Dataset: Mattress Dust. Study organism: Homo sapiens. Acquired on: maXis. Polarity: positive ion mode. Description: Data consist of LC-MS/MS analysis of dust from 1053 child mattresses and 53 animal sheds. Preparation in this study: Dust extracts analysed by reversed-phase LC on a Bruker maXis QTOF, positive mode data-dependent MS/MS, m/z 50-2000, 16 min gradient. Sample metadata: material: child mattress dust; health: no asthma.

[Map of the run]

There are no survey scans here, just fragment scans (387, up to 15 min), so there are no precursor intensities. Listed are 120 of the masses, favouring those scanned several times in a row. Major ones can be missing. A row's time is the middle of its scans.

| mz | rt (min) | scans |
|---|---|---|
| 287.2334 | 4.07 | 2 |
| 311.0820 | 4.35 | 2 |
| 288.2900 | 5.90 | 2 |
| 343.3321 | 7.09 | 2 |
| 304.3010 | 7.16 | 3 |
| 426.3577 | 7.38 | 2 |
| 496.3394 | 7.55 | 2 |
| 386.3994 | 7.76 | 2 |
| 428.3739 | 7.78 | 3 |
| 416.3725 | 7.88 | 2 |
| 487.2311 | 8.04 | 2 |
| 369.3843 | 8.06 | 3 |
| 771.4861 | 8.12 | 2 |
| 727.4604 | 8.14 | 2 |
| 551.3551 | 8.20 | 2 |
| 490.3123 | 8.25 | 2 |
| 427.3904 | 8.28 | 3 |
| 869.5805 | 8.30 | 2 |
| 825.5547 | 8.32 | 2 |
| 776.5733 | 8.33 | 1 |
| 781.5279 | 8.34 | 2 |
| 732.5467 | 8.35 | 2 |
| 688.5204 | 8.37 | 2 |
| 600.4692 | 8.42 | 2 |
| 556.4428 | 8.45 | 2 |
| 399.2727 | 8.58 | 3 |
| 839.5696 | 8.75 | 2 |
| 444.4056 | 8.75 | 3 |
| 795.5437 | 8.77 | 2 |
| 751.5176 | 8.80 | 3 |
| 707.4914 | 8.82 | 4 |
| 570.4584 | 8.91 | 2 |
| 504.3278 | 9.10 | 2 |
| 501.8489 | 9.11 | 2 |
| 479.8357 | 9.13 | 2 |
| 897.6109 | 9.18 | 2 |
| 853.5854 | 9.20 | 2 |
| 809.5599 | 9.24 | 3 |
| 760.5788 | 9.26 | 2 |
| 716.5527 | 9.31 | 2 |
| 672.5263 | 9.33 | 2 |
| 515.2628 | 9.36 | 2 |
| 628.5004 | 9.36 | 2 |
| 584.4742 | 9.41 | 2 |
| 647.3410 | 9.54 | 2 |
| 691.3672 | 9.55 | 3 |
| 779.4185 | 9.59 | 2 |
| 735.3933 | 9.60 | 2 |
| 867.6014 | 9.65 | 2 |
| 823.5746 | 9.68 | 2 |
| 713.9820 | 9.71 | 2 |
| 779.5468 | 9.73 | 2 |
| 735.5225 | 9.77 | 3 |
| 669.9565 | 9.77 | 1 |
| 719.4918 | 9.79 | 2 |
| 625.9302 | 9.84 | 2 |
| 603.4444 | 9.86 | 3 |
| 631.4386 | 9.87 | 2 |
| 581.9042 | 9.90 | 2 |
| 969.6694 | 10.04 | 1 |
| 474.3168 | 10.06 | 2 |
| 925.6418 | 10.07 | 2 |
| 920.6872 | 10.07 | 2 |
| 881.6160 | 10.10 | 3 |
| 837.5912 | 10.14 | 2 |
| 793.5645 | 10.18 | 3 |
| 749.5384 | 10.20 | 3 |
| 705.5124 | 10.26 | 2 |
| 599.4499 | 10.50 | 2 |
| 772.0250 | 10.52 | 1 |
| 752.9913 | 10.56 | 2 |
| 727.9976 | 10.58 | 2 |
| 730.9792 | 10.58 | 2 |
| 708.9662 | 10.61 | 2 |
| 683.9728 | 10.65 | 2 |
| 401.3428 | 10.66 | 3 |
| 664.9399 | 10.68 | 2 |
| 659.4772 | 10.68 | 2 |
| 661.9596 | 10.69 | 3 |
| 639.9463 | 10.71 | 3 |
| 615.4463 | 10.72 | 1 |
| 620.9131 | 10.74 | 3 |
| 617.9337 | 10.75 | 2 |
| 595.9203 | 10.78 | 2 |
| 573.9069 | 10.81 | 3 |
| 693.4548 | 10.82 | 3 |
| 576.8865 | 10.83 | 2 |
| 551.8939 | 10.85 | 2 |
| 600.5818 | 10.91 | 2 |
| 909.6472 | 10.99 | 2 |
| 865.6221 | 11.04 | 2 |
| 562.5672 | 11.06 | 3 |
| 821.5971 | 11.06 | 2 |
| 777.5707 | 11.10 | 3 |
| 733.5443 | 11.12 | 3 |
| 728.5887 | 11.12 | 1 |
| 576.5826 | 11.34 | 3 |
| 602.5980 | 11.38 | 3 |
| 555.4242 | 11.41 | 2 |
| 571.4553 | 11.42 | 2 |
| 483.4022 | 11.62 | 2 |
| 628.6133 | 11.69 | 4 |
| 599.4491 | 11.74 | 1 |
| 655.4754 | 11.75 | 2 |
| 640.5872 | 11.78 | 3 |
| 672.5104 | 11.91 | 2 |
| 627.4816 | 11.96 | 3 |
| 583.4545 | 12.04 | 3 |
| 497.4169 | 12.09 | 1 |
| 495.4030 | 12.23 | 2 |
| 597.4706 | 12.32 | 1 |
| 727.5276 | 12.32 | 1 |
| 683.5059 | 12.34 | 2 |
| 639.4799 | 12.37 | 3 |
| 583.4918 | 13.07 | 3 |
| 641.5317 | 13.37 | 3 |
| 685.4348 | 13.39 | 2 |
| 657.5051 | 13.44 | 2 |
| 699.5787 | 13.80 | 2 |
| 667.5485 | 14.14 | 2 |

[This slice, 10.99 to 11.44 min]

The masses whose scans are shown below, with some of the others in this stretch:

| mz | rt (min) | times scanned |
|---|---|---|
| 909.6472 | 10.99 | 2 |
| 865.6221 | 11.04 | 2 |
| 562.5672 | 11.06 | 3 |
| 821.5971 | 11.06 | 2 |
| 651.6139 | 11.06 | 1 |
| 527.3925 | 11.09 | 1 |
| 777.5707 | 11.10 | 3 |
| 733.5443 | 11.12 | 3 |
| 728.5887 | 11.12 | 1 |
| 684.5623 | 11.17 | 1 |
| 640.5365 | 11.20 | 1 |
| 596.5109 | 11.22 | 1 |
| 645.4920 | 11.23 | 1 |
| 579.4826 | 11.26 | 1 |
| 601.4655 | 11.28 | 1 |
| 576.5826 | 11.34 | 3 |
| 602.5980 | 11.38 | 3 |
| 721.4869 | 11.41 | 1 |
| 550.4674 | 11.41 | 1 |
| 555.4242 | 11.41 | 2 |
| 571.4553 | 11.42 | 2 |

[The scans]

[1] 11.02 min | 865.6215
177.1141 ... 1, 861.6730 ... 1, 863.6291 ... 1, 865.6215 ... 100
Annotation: Ion formula probably C44H90NaO14+. This ion alone may not settle the call.

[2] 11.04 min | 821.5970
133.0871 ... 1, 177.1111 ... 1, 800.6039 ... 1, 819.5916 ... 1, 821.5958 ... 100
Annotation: C42H86NaO13+; most likely C42H86O13 as [M+Na]+. No structure assigned.
Possible structures for C42H86O13 [M+Na]+ (probability):
CCCCCCCCCCCCCCCCCCOCCOCCOCCOCCOCCOCCOCCOCCOCCOCCOCCOCCO (0.47)
CCCCCCCCCCCCOCC(C)OCC(C)OCC(C)OCC(C)OCC(C)OCC(C)OCCOCCOCCOCCOCCOCCO (0.10)
none of these (0.43)

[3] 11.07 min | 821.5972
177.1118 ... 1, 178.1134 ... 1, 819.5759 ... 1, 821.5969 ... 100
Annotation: Ion formula probably C42H86NaO13+. This scan alone may not settle the call.

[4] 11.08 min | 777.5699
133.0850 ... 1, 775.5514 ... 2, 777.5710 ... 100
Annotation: Composition C40H82NaO12+; not identified further. This ion alone may not settle the call.

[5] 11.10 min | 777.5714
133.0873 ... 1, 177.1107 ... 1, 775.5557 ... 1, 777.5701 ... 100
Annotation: Tentatively CCCCCCCCCCCCCCCCCCOCCOCCOCCOCCOCCOCCOCCOCCOCCOCCOCCO or a related isomer (C40H82O12, [M+Na]+). Likely class: Organooxygen compounds. This ion alone may not settle the call.

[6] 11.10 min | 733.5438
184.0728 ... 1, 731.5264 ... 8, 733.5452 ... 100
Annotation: Ion formula probably C38H78NaO11+. This scan alone may not settle the call.

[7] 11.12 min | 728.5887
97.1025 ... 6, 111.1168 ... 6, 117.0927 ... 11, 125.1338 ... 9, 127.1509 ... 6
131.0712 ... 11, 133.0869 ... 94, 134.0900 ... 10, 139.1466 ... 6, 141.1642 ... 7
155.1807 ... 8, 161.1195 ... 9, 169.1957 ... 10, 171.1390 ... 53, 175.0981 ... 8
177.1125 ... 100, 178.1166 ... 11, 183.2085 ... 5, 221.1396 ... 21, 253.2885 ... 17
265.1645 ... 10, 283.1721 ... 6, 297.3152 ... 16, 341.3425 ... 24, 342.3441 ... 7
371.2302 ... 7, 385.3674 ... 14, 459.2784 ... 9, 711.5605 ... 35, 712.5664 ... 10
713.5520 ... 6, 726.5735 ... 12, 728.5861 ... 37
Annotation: Tentatively CCCCCCCCCCCCCCCCCCOCCOCCOCCOCCOCCOCCOCCOCCOCCOCCO or a related isomer (C38H78O11, [M+NH4]+). This scan alone may not settle the call.
Annotated peaks:
m/z 728.5861 C38H82NO11+ precursor
m/z 711.5605 C38H79O11+
m/z 459.2784 C20H43O11+
m/z 385.3674 C24H49O3+
m/z 341.3425 C22H45O2+
m/z 297.3152 C20H41O+
m/z 265.1645 C12H25O6+
m/z 253.2885 C18H37+
m/z 183.2085 C13H27+
m/z 175.0981 C8H15O4+
m/z 171.1390 C10H19O2+
m/z 169.1957 C12H25+
m/z 155.1807 C11H23+
m/z 141.1642 C10H21+
m/z 139.1466 C10H19+
m/z 131.0712 C6H11O3+
m/z 125.1338 C9H17+
m/z 117.0927 C6H13O2+
m/z 111.1168 C8H15+
m/z 97.1025 C7H13+
Possible structures for C38H78O11 [M+NH4]+ (probability):
CCCCCCCCCCCCCCCCCCOCCOCCOCCOCCOCCOCCOCCOCCOCCOCCO (0.31)
none of these (0.69)

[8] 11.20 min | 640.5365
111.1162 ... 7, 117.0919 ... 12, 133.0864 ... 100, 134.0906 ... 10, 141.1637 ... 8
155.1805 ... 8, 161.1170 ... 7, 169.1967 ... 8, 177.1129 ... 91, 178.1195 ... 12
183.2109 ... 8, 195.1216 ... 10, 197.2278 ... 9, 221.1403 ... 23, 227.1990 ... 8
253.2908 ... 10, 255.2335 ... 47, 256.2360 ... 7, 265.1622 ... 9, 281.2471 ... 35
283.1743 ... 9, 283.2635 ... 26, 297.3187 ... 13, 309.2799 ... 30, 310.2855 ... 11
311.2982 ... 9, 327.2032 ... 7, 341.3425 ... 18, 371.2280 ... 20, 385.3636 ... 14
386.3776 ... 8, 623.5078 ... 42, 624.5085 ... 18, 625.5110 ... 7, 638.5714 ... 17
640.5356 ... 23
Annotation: Ion formula probably C34H74NO9+.
Annotated peaks:
m/z 640.5356 C34H74NO9+ precursor
m/z 623.5078 C34H71O9+
m/z 371.2280 C16H35O9+
m/z 341.3425 C22H45O2+
m/z 327.2032 C14H31O8+
m/z 309.2799 C20H37O2+
m/z 283.2635 C18H35O2+
m/z 283.1743 C12H27O7+
m/z 281.2471 C18H33O2+
m/z 265.1622 C12H25O6+
m/z 255.2335 C16H31O2+
m/z 253.2908 C18H37+
m/z 227.1990 C14H27O2+
m/z 197.2278 C14H29+
m/z 195.1216 C8H19O5+
m/z 183.2109 C13H27+
m/z 169.1967 C12H25+
m/z 161.1170 C8H17O3+
m/z 155.1805 C11H23+
m/z 141.1637 C10H21+
m/z 117.0919 C6H13O2+
m/z 111.1162 C8H15+

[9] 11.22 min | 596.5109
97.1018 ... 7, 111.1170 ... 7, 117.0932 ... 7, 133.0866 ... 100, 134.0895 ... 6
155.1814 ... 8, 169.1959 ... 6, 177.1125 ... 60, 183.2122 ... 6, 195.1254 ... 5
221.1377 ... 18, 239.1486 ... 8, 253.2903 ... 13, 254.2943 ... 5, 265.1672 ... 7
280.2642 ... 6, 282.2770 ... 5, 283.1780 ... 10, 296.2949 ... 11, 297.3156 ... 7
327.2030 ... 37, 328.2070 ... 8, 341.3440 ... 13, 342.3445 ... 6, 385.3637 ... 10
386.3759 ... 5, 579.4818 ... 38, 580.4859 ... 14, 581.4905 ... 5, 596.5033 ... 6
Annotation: Tentatively CCCCCCCCCCCCCCCCCCOCCOCCOCCOCCOCCOCCOCCO or a related isomer (C32H66O8, [M+NH4]+). Likely class: Organooxygen compounds.
Annotated peaks:
m/z 596.5033 C32H70NO8+ precursor
m/z 579.4818 C32H67O8+
m/z 327.2030 C14H31O8+
m/z 297.3156 C20H41O+
m/z 296.2949 C19H38NO+
m/z 282.2770 C18H36NO+
m/z 280.2642 C18H34NO+
m/z 253.2903 C18H37+
m/z 239.1486 C10H23O6+
m/z 183.2122 C13H27+
m/z 169.1959 C12H25+
m/z 111.1170 C8H15+
m/z 97.1018 C7H13+

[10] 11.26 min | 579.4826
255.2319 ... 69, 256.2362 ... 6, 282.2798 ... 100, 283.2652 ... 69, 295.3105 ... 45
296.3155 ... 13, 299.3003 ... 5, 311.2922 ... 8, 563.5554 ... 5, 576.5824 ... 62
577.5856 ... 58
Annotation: Appears at about the same time as scan 9, and together they fit one molecule, C32H66O8, as [M+NH4]+ there and [M+H]+ here. The ion is then C32H67O8+.

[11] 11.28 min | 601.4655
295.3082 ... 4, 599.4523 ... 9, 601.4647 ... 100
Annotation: Comes out with scan 9, and together they fit one molecule, C32H66O8, as [M+NH4]+ there and [M+Na]+ here. So this ion is probably C32H66NaO8+.

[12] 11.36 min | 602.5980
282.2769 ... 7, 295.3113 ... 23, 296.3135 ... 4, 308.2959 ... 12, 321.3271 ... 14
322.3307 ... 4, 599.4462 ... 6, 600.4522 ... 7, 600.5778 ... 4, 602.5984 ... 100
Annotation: Ion formula probably C39H76N3O+.
Annotated peaks:
m/z 602.5984 C39H76N3O+ precursor
m/z 321.3271 C21H41N2+
m/z 308.2959 C20H38NO+
m/z 295.3113 C19H39N2+
m/z 282.2769 C18H36NO+
Possible structures for C39H75N3O [M+H]+ (probability):
CCCCCCCCC=CCCCCCCCC(=O)NC(C)N1CCN=C1CCCCCCCCCCCCCCCC (in silico) (0.19)
none of these (0.81)

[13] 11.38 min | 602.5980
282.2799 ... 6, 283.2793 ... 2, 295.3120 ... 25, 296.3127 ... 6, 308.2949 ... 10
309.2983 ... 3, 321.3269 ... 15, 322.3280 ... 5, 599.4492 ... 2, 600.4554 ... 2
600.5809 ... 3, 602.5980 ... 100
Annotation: Ion formula probably C39H76N3O+.
Annotated peaks:
m/z 602.5980 C39H76N3O+ precursor
m/z 321.3269 C21H41N2+
m/z 308.2949 C20H38NO+
m/z 295.3120 C19H39N2+
m/z 282.2799 C18H36NO+
Possible structures for C39H75N3O [M+H]+ (probability):
CCCCCCCCC=CCCCCCCCC(=O)NC(C)N1CCN=C1CCCCCCCCCCCCCCCC (in silico) (0.19)
none of these (0.81)

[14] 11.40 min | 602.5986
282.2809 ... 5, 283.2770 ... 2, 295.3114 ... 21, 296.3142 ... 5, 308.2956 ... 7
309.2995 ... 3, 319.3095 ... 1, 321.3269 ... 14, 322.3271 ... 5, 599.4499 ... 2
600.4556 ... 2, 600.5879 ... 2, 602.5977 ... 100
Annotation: Ion formula probably C39H76N3O+.
Annotated peaks:
m/z 602.5977 C39H76N3O+ precursor
m/z 321.3269 C21H41N2+
m/z 319.3095 C21H39N2+
m/z 308.2956 C20H38NO+
m/z 295.3114 C19H39N2+
m/z 283.2770 C17H35N2O+
m/z 282.2809 C18H36NO+
Possible structures for C39H75N3O [M+H]+ (probability):
CCCCCCCCC=CCCCCCCCC(=O)NC(C)N1CCN=C1CCCCCCCCCCCCCCCC (in silico) (0.19)
none of these (0.81)

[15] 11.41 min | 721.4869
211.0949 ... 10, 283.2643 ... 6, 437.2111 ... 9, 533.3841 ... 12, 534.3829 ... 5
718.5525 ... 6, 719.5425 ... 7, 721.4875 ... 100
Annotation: Ion formula probably C39H70NaO10+.
Annotated peaks:
m/z 721.4875 C39H70NaO10+ precursor
m/z 437.2111 C21H34NaO8+
m/z 283.2643 C18H35O2+

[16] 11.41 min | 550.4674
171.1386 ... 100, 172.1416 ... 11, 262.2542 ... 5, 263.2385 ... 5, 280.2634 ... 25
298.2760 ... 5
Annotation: Ranked ion formulas (unconfirmed): C30H64NO7+ 0.61; C37H60NO2+ 0.15. Under C30H64NO7+: fragment formulas: 298.2760 C18H36NO2+, 280.2634 C18H34NO+, 263.2385 C18H31O+, 262.2542 C18H32N+, 171.1386 C10H19O2+.

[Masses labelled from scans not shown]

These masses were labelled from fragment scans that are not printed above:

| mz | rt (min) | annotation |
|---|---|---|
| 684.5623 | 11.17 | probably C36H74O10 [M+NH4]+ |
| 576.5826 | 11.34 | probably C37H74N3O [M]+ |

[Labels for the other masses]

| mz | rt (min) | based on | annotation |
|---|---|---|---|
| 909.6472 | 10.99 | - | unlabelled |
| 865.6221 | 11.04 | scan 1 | tentatively C44H90NaO14+ |
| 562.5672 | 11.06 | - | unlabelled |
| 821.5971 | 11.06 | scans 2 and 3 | probably C42H86O13 [M+Na]+ |
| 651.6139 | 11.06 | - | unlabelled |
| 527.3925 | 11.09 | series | probably an ethoxylated polymer, in a series with steps of C2H4O |
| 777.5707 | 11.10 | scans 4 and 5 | tentatively CCCCCCCCCCCCCCCCCCOCCOCCOCCOCCOCCOCCOCCOCCOCCOCCOCCO or an isomer, C40H82O12 [M+Na]+, usually a lab contaminant |
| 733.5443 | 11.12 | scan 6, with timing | probably [M+Na]+ of the molecule that gives 728.5887 (C38H78O11), usually a lab contaminant |
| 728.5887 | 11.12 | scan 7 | tentatively CCCCCCCCCCCCCCCCCCOCCOCCOCCOCCOCCOCCOCCOCCOCCOCCO or an isomer, C38H78O11 [M+NH4]+, usually a lab contaminant |
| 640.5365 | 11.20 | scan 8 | tentatively C34H74NO9+ |
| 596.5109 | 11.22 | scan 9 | tentatively CCCCCCCCCCCCCCCCCCOCCOCCOCCOCCOCCOCCOCCO or an isomer, C32H66O8 [M+NH4]+, usually a lab contaminant |
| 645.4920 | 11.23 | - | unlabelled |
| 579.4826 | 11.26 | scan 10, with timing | probably [M+H]+ of the molecule that gives 596.5109 (tentatively CCCCCCCCCCCCCCCCCCOCCOCCOCCOCCOCCOCCOCCO or an isomer), usually a lab contaminant |
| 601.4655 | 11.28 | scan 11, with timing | probably [M+Na]+ of the molecule that gives 596.5109 (tentatively CCCCCCCCCCCCCCCCCCOCCOCCOCCOCCOCCOCCOCCO or an isomer), usually a lab contaminant |
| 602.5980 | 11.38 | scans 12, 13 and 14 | tentatively C39H76N3O+ |
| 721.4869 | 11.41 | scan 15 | tentatively C39H70NaO10+ |
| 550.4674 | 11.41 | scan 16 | unlabelled |
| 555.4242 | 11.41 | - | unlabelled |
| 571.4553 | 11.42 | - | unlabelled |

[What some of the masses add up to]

- At 11.12 min, 2 masses probably come from one molecule, tentatively CCCCCCCCCCCCCCCCCCOCCOCCOCCOCCOCCOCCOCCOCCOCCOCCO or an isomer (C38H78O11), usually a lab contaminant: 728.5887 [M+NH4]+ and 733.5443 [M+Na]+.
- At 11.22 min, 3 masses probably come from one molecule, tentatively CCCCCCCCCCCCCCCCCCOCCOCCOCCOCCOCCOCCOCCO or an isomer (C32H66O8), usually a lab contaminant: 596.5109 [M+NH4]+, 579.4826 [M+H]+ and 601.4655 [M+Na]+.